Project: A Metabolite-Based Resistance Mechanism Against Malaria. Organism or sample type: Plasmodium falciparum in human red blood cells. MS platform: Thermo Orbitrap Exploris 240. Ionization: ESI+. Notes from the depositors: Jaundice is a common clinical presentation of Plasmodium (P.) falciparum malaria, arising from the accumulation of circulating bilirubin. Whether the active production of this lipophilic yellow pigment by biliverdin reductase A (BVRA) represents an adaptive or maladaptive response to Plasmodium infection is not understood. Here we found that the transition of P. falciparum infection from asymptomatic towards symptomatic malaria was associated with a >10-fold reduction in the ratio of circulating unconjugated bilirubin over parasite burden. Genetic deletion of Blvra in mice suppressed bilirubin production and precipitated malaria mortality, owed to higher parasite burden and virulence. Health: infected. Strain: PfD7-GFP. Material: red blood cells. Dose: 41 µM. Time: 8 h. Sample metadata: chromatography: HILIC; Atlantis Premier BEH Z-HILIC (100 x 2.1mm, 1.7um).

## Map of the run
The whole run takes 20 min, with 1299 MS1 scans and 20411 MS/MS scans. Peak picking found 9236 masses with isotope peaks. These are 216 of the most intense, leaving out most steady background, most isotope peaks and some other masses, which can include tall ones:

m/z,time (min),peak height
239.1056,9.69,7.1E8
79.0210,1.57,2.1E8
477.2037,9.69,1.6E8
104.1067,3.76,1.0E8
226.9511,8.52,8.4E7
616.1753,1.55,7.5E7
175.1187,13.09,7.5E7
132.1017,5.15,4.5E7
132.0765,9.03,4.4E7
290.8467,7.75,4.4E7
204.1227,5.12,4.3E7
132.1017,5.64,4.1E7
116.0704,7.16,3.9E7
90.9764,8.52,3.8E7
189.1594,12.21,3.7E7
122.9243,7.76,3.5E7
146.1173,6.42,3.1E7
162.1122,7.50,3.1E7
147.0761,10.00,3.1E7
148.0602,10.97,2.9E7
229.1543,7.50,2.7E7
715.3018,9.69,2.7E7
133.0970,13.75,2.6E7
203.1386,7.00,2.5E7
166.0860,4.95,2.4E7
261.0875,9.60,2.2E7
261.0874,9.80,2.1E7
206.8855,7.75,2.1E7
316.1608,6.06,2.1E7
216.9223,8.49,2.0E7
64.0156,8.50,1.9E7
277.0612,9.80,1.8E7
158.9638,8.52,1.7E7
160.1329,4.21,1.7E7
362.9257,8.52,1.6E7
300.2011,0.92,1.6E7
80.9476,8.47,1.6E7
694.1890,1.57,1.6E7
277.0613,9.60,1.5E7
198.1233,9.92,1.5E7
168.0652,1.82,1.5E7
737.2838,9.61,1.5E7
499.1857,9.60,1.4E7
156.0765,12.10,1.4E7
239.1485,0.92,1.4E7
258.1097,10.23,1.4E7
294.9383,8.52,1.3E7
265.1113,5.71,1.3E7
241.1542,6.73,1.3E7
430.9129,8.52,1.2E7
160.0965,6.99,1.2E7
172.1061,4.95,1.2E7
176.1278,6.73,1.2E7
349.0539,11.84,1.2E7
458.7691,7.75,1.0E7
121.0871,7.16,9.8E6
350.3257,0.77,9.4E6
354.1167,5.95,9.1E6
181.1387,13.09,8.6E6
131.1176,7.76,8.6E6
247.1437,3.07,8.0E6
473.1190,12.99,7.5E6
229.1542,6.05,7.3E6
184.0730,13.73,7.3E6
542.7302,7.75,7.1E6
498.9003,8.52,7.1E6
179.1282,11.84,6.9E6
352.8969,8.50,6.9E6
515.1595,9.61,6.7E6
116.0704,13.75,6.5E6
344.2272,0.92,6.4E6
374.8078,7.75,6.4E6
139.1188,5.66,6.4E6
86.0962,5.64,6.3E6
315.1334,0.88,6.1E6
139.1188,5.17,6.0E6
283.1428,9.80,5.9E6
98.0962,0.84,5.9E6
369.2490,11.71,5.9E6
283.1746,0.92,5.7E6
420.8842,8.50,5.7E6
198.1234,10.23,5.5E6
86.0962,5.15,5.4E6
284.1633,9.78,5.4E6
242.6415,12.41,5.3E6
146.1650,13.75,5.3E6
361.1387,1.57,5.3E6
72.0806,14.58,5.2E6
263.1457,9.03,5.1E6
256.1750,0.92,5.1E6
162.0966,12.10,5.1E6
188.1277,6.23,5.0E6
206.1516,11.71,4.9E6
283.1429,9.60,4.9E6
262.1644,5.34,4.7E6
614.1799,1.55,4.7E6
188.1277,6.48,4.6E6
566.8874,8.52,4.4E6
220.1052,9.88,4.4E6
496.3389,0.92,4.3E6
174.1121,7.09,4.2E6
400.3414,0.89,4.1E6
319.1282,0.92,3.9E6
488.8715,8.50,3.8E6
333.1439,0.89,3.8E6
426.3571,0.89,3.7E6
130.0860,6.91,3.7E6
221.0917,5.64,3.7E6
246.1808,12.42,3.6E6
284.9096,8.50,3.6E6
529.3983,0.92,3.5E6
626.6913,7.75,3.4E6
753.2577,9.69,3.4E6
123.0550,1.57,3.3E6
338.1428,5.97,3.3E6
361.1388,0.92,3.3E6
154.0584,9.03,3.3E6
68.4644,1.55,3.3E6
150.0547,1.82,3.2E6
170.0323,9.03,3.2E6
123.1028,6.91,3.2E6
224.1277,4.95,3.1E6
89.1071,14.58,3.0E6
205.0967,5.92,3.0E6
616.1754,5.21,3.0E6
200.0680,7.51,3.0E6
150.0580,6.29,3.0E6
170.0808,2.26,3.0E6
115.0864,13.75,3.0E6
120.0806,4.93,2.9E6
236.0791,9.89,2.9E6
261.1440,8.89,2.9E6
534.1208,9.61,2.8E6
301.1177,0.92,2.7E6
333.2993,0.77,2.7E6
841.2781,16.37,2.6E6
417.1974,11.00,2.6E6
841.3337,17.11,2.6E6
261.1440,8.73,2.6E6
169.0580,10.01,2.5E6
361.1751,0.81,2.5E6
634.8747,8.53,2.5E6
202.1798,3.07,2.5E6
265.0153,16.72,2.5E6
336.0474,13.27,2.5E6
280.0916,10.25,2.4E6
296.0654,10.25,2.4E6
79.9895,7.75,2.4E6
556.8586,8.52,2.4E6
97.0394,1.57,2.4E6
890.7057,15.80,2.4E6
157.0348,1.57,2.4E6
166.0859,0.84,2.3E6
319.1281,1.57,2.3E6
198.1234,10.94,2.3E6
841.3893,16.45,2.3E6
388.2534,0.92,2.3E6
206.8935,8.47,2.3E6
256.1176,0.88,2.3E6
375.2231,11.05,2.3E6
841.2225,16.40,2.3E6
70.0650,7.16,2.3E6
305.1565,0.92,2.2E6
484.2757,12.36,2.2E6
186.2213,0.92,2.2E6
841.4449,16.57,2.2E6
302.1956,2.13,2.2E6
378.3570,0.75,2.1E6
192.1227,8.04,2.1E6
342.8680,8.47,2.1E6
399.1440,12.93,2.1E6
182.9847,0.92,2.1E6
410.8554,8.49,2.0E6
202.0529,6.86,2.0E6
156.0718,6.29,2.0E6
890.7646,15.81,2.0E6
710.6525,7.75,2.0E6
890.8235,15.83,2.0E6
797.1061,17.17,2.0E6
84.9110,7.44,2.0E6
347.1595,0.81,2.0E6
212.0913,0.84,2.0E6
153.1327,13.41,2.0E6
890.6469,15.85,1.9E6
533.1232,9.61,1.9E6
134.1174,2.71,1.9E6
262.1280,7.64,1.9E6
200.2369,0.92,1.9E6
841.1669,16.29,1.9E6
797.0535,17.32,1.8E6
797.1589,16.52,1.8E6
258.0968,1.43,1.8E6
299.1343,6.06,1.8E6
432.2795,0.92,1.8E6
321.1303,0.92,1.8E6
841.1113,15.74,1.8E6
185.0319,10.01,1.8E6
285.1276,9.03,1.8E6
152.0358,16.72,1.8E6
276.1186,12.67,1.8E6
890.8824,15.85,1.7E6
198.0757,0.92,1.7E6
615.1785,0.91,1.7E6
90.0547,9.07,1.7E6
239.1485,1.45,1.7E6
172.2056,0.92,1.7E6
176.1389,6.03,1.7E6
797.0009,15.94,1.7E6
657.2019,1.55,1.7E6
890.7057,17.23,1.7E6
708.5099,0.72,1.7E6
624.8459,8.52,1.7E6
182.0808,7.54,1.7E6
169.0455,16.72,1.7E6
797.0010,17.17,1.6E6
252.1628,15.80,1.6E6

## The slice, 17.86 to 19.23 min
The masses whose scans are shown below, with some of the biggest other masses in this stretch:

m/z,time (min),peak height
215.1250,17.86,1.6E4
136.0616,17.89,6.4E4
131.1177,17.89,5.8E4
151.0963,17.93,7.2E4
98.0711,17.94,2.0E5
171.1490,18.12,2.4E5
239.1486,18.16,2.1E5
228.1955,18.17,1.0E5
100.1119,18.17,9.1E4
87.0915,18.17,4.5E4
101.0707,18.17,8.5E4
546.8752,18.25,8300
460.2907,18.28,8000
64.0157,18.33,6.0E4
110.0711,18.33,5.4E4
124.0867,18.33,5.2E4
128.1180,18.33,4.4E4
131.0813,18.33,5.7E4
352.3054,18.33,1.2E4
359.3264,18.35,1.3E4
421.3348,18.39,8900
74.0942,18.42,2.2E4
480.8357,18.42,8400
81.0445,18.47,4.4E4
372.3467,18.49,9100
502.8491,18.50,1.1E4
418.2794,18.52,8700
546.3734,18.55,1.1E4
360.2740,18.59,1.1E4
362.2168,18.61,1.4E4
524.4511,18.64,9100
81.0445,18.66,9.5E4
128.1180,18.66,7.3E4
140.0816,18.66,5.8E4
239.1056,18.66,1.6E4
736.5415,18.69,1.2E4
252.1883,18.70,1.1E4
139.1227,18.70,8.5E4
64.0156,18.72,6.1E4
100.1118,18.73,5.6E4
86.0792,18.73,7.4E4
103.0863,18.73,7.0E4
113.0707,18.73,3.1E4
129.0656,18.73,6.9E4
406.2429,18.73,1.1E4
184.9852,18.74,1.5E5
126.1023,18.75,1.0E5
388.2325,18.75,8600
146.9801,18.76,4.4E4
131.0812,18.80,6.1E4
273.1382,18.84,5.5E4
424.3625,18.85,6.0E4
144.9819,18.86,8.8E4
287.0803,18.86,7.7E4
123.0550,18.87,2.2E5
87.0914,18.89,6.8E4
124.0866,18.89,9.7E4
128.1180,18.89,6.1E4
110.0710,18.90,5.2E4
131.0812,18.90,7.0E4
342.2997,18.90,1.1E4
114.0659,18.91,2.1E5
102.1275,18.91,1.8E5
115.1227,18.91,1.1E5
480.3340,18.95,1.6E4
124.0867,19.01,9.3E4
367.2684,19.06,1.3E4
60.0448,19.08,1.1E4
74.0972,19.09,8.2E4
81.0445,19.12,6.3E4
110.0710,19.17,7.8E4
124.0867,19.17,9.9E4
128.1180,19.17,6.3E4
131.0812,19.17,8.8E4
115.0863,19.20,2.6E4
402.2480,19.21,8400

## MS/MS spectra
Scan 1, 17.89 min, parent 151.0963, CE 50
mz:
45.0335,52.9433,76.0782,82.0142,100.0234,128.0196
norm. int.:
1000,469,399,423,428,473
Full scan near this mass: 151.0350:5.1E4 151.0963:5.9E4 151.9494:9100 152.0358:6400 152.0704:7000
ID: Tentatively Triethylene glycol, OCCOCCOCCO (C6H14O4, [M+H]+). Much of the strong signal is not assigned to this ion.

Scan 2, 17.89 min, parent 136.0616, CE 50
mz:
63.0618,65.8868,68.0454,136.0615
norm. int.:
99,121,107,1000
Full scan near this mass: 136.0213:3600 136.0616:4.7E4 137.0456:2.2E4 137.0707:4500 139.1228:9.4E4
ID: Best ion formula, uncertain: C5H6N5+. This scan alone may not settle the call.

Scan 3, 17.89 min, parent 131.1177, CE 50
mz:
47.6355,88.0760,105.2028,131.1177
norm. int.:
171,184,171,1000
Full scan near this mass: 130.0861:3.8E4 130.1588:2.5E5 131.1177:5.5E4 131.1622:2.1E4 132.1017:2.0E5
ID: Composition C6H15N2O+; not identified further. This scan alone may not settle the call.

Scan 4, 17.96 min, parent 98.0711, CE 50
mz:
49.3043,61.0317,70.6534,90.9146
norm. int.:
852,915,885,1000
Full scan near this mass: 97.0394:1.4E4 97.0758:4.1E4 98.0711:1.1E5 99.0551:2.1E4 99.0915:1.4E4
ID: Composition C4H8N3+; not identified further. This scan alone may not settle the call. Much of the strong signal is not assigned to this ion.

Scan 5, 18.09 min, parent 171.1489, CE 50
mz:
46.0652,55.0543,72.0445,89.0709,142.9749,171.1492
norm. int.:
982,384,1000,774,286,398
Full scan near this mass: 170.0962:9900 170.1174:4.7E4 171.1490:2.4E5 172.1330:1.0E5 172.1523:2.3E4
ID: [M+H]+ of C9H18N2O: 3-Cyclohexyl-1,1-dimethylurea, CN(C)C(=O)NC1CCCCC1. Confidence 0.91. Class: Organic carbonic acids and derivatives.
Possible structures for C9H18N2O [M+H]+ (probability):
0.91 3-Cyclohexyl-1,1-dimethylurea, CN(C)C(=O)NC1CCCCC1
0.09 other
Peak formulas, by exact mass:
171.1492: precursor
89.0709: C3H9N2O+ (C6H10 lost)
72.0445: C3H6NO+ (C6H13N lost)
55.0543: C4H7+
46.0652: C2H8N+

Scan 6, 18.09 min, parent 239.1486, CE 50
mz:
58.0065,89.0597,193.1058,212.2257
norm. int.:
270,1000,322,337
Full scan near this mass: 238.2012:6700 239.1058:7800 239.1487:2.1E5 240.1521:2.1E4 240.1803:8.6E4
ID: Composition C10H23O6+; not identified further. Confidence 0.93.
Possible structures for C10H22O6 [M+H]+ (probability):
0.46 pentaethylene glycol, OCCOCCOCCOCCOCCO
0.54 other
Peak formulas, by exact mass:
89.0597: C4H9O2+

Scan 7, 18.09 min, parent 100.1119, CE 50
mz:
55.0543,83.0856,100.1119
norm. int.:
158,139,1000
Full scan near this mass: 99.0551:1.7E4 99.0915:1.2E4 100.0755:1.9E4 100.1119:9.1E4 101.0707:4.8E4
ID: Composition C6H14N+; not identified further. Confidence 1.00.
Peak formulas, by exact mass:
100.1119: precursor
83.0856: C6H11+ (NH3 lost)
55.0543: C4H7+ (C2H7N lost)

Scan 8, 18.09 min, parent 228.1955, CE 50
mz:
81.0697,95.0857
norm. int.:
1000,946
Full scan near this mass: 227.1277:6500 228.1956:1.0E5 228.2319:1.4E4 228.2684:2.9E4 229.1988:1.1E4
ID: Composition C13H26NO2+; not identified further. Confidence 1.00.
Peak formulas, by exact mass:
95.0857: C7H11+
81.0697: C6H9+

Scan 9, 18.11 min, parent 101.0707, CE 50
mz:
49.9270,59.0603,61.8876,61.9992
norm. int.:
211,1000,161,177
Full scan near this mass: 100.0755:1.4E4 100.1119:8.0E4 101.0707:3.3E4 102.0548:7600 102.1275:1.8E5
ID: Composition C4H9N2O+; not identified further. Confidence 0.99.
Peak formulas, by exact mass:
59.0603: C2H7N2+ (C2H2O lost)

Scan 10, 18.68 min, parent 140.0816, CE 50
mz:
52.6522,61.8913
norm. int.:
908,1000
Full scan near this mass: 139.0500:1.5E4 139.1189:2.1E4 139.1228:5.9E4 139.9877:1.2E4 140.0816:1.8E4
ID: Composition C6H10N3O+; not identified further. Another ion of the same compound would help confirm this. Much of the strong signal is not assigned to this ion. The spectrum may be mixed.

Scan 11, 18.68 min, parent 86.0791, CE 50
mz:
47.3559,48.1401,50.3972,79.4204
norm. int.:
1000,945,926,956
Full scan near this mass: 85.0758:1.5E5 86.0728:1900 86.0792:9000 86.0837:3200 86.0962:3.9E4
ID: Best ion formula, uncertain: C4H9N2+. The selected precursor is its M+1 isotope peak. The spectrum may be mixed.

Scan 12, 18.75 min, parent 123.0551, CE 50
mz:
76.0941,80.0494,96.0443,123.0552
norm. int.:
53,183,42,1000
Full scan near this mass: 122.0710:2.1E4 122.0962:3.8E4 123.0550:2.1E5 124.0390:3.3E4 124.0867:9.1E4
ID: Likely formula C6H6N2O ([M+H]+, ion C6H7N2O+). Confidence 0.85.
Possible structures for C6H6N2O [M+H]+ (probability):
0.49 Nicotinamide, NC(=O)c1cccnc1
0.15 Isonicotinamide, NC(=O)c1ccncc1
0.03 CC1=NNC(=O)C12C=C2 (in silico)
0.33 other
Peak formulas, by exact mass:
123.0552: precursor
96.0443: C5H6NO+ (HCN lost)
80.0494: C5H6N+ (HNCO lost)

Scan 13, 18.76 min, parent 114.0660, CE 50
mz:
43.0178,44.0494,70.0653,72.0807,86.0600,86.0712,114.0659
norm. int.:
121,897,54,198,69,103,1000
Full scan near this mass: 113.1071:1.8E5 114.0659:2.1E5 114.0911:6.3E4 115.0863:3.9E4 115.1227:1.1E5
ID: Likely Creatinine, CN1CC(=O)NC1=N (C4H7N3O, [M+H]+). Confidence 0.87.
Possible structures for C4H7N3O [M+H]+ (probability):
0.87 Creatinine, CN1CC(=O)NC1=N
0.13 other
Peak formulas, by exact mass:
114.0659: precursor
86.0712: C3H8N3+ (CO lost)
44.0494: C2H6N+ (C2H2N2O lost)
43.0178: C2H3O+ (C2H5N3 lost)

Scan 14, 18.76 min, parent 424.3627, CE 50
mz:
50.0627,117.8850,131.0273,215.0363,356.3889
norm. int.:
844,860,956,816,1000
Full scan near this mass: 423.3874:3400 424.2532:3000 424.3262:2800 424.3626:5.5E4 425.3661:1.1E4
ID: Best ion formula, uncertain: C22H50NO6+. This scan alone may not settle the call. Much of the strong signal is not assigned to this ion.

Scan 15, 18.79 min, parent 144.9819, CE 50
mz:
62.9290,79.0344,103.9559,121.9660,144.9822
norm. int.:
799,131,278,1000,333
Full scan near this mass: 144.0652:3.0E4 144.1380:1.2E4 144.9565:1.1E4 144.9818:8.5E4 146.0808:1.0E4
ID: Reads as inorganic or metal-containing ion. Confidence 0.65.

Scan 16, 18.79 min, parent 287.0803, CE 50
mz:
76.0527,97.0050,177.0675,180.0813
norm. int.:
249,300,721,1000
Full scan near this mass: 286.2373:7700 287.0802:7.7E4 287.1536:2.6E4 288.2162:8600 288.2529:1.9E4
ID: Best ion formula, uncertain: C9H21O6P2+. This scan alone may not settle the call. Confidence 0.81.
Peak formulas, by exact mass:
177.0675: C7H14O3P+
97.0050: CH6O3P+

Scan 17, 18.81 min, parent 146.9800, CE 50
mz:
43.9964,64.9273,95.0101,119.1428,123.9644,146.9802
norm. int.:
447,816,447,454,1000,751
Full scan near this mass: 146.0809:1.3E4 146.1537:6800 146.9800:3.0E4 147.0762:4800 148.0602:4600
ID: Reads as inorganic or metal-containing ion. This scan alone may not settle the call. Confidence 0.78.

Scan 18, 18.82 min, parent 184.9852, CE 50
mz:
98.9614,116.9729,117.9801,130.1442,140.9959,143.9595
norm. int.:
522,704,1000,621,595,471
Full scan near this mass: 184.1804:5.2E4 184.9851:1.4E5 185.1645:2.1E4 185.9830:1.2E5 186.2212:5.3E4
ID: Reads as inorganic or metal-containing ion. Confidence 0.80.

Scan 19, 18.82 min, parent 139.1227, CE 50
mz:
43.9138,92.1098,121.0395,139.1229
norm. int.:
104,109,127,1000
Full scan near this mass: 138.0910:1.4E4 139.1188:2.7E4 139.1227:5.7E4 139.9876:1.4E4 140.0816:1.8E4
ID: Composition C8H15N2+; not identified further. This scan alone may not settle the call.

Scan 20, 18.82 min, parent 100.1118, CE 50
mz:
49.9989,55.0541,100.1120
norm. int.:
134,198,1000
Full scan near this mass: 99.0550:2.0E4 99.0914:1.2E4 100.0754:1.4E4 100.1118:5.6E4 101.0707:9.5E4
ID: Composition C6H14N+; not identified further. This scan alone may not settle the call. Confidence 0.98.
Peak formulas, by exact mass:
100.1120: precursor
55.0541: C4H7+ (C2H7N lost)

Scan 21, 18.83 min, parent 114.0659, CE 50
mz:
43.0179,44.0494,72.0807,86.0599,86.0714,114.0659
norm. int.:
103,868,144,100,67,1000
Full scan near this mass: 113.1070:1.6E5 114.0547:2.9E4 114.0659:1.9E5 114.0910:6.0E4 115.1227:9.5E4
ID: Likely Creatinine, CN1CC(=O)NC1=N (C4H7N3O, [M+H]+). Confidence 0.87.
Possible structures for C4H7N3O [M+H]+ (probability):
0.87 Creatinine, CN1CC(=O)NC1=N
0.13 other
Peak formulas, by exact mass:
114.0659: precursor
86.0714: C3H8N3+ (CO lost)
44.0494: C2H6N+ (C2H2N2O lost)
43.0179: C2H3O+ (C2H5N3 lost)

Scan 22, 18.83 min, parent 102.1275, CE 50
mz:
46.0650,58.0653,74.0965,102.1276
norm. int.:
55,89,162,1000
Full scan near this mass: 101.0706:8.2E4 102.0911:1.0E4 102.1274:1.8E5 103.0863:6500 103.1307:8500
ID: Likely Triethylamine, CCN(CC)CC (C6H15N, [M+H]+). Confidence 0.71.
Possible structures for C6H15N [M+H]+ (probability):
0.71 Triethylamine, CCN(CC)CC
0.29 other
Peak formulas, by exact mass:
102.1276: precursor
74.0965: C4H12N+ (C2H4 lost)
58.0653: C3H8N+ (C3H8 lost)
46.0650: C2H8N+ (C4H8 lost)

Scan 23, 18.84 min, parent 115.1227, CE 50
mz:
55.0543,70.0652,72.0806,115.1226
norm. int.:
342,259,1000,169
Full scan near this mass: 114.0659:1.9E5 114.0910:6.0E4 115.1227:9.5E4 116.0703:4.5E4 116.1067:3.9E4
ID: Likely formula C6H14N2 ([M+H]+, ion C6H15N2+). Confidence 0.74.
Possible structures for C6H14N2 [M+H]+ (probability):
0.05 2,4,5-trimethylimidazolidine, CC1NC(C)C(C)N1
0.04 2-methyl-1,3-diazepane, CC1NCCCCN1
0.04 N'-ethenylbutane-1,4-diamine, C=CNCCCCN
0.03 2-(aziridin-1-yl)-2-methylpropan-1-amine, CC(C)(CN)N1CC1
0.84 other
Peak formulas, by exact mass:
115.1226: precursor
72.0806: C4H10N+ (C2H5N lost)
70.0652: C4H8N+ (C2H7N lost)
55.0543: C4H7+ (C2H8N2 lost)

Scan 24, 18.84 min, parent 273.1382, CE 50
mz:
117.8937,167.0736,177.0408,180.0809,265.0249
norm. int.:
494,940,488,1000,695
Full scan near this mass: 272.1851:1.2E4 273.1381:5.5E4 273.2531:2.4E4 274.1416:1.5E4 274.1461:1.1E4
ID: Best ion formula, uncertain: C19H17N2+. Confidence 0.51.
Possible structures for C19H16N2 [M+H]+ (probability):
0.27 N,N'-diphenylbenzenecarboximidamide, c1ccc(N=C(Nc2ccccc2)c2ccccc2)cc1
0.04 N-(benzhydrylideneamino)aniline, c1ccc(NN=C(c2ccccc2)c2ccccc2)cc1
0.69 other
Peak formulas, by exact mass:
180.0809: C13H10N+ (C6H7N lost)
167.0736: C12H9N+•

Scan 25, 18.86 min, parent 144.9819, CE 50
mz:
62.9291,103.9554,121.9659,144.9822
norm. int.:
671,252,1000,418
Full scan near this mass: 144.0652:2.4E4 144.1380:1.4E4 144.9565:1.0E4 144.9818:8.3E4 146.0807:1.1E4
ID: Reads as inorganic or metal-containing ion. This scan alone may not settle the call. Confidence 0.78.

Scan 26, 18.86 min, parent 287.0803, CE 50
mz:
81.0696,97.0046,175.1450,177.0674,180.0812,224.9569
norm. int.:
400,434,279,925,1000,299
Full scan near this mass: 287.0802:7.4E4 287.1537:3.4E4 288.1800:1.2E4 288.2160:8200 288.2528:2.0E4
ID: Likely formula C9H20O6P2 ([M+H]+, ion C9H21O6P2+). Confidence 0.72.
Possible structures for C9H20O6P2 [M+H]+ (probability):
0.31 CCC1(COP(C)(=O)OC)COP(C)(=O)OC1
0.69 other
Peak formulas, by exact mass:
177.0674: C7H14O3P+
97.0046: CH6O3P+
81.0696: C6H9+

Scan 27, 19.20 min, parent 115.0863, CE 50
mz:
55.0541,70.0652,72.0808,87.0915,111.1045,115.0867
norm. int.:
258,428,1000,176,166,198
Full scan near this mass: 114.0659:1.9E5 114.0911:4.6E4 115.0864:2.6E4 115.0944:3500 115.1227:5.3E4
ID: Likely formula C5H10N2O ([M+H]+, ion C5H11N2O+). Confidence 0.89. The spectrum may be mixed.
Peak formulas, by exact mass:
115.0867: precursor
87.0915: C4H11N2+ (CO lost)
72.0808: C4H10N+ (HNCO lost)
70.0652: C4H8N+ (CH3NO lost)
55.0541: C4H7+ (CH4N2O lost)

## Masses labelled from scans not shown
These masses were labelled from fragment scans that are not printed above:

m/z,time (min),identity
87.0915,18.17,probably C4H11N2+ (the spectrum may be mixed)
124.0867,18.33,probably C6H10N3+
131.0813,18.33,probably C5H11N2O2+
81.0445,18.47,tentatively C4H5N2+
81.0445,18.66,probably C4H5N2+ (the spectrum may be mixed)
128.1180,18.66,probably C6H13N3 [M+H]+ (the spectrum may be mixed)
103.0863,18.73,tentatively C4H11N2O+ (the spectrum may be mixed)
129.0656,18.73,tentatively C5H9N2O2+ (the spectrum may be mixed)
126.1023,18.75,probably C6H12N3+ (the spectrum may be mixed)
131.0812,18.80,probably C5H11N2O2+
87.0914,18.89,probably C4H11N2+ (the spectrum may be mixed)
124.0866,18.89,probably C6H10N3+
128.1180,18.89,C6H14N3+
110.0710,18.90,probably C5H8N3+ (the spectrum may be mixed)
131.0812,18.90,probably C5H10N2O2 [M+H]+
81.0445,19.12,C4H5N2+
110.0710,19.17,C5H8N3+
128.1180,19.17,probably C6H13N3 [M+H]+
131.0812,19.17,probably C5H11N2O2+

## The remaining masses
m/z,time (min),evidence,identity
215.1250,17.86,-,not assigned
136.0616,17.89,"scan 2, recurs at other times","tentatively C5H6N5+ (perhaps background, or a peak's tail)"
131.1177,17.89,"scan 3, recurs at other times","probably C6H15N2O+ (perhaps background, or a peak's tail)"
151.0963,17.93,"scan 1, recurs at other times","tentatively Triethylene glycol, C6H14O4 [M+H]+ (the spectrum may be mixed), usually a lab contaminant (perhaps background, or a peak's tail)"
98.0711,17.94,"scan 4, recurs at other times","probably C4H8N3+ (the spectrum may be mixed) (perhaps background, or a peak's tail)"
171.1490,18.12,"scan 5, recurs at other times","3-Cyclohexyl-1,1-dimethylurea, C9H18N2O [M+H]+ (perhaps background, or a peak's tail)"
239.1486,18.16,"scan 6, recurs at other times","C10H23O6+ (perhaps background, or a peak's tail)"
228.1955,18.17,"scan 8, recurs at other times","C13H26NO2+ (perhaps background, or a peak's tail)"
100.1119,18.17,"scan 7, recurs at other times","C6H14N+ (perhaps background, or a peak's tail)"
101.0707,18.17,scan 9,C4H9N2O+
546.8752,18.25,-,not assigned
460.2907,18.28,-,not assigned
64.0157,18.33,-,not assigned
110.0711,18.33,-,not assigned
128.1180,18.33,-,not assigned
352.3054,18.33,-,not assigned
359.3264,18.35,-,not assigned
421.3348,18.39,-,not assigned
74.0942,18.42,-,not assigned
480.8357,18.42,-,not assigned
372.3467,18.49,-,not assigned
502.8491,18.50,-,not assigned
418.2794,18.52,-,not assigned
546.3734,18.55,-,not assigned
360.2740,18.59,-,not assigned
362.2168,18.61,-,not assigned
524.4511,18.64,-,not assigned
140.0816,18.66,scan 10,probably C6H10N3O+ (the spectrum may be mixed)
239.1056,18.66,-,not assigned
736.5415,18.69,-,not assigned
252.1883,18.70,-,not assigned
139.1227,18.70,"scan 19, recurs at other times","probably C8H15N2+ (perhaps background, or a peak's tail)"
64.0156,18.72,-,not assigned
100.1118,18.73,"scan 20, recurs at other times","probably C6H14N+ (perhaps background, or a peak's tail)"
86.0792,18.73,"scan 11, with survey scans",probably an isotope peak of 85.0758
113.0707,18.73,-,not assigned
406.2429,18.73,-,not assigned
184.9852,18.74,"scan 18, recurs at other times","probably an inorganic or metal-containing ion (perhaps background, or a peak's tail)"
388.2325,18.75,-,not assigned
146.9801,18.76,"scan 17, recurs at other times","probably an inorganic or metal-containing ion (perhaps background, or a peak's tail)"
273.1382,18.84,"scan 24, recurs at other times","tentatively C19H17N2+ (perhaps background, or a peak's tail)"
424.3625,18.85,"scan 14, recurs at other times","tentatively C22H50NO6+ (the spectrum may be mixed) (perhaps background, or a peak's tail)"
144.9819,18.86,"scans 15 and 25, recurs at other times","probably an inorganic or metal-containing ion (perhaps background, or a peak's tail)"
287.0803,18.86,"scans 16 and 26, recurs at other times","probably C9H20O6P2 [M+H]+ (perhaps background, or a peak's tail)"
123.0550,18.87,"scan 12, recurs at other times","probably C6H6N2O [M+H]+ (perhaps background, or a peak's tail)"
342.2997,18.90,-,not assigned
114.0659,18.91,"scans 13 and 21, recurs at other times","likely Creatinine, C4H7N3O [M+H]+ (perhaps background, or a peak's tail)"
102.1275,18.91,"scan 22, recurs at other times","likely Triethylamine, C6H15N [M+H]+, usually a lab contaminant (perhaps background, or a peak's tail)"
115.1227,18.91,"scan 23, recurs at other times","probably C6H14N2 [M+H]+ (perhaps background, or a peak's tail)"
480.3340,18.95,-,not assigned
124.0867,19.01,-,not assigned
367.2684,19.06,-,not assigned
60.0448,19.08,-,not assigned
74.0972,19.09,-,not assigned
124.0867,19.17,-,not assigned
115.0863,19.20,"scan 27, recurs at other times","probably C5H10N2O [M+H]+ (the spectrum may be mixed) (perhaps background, or a peak's tail)"
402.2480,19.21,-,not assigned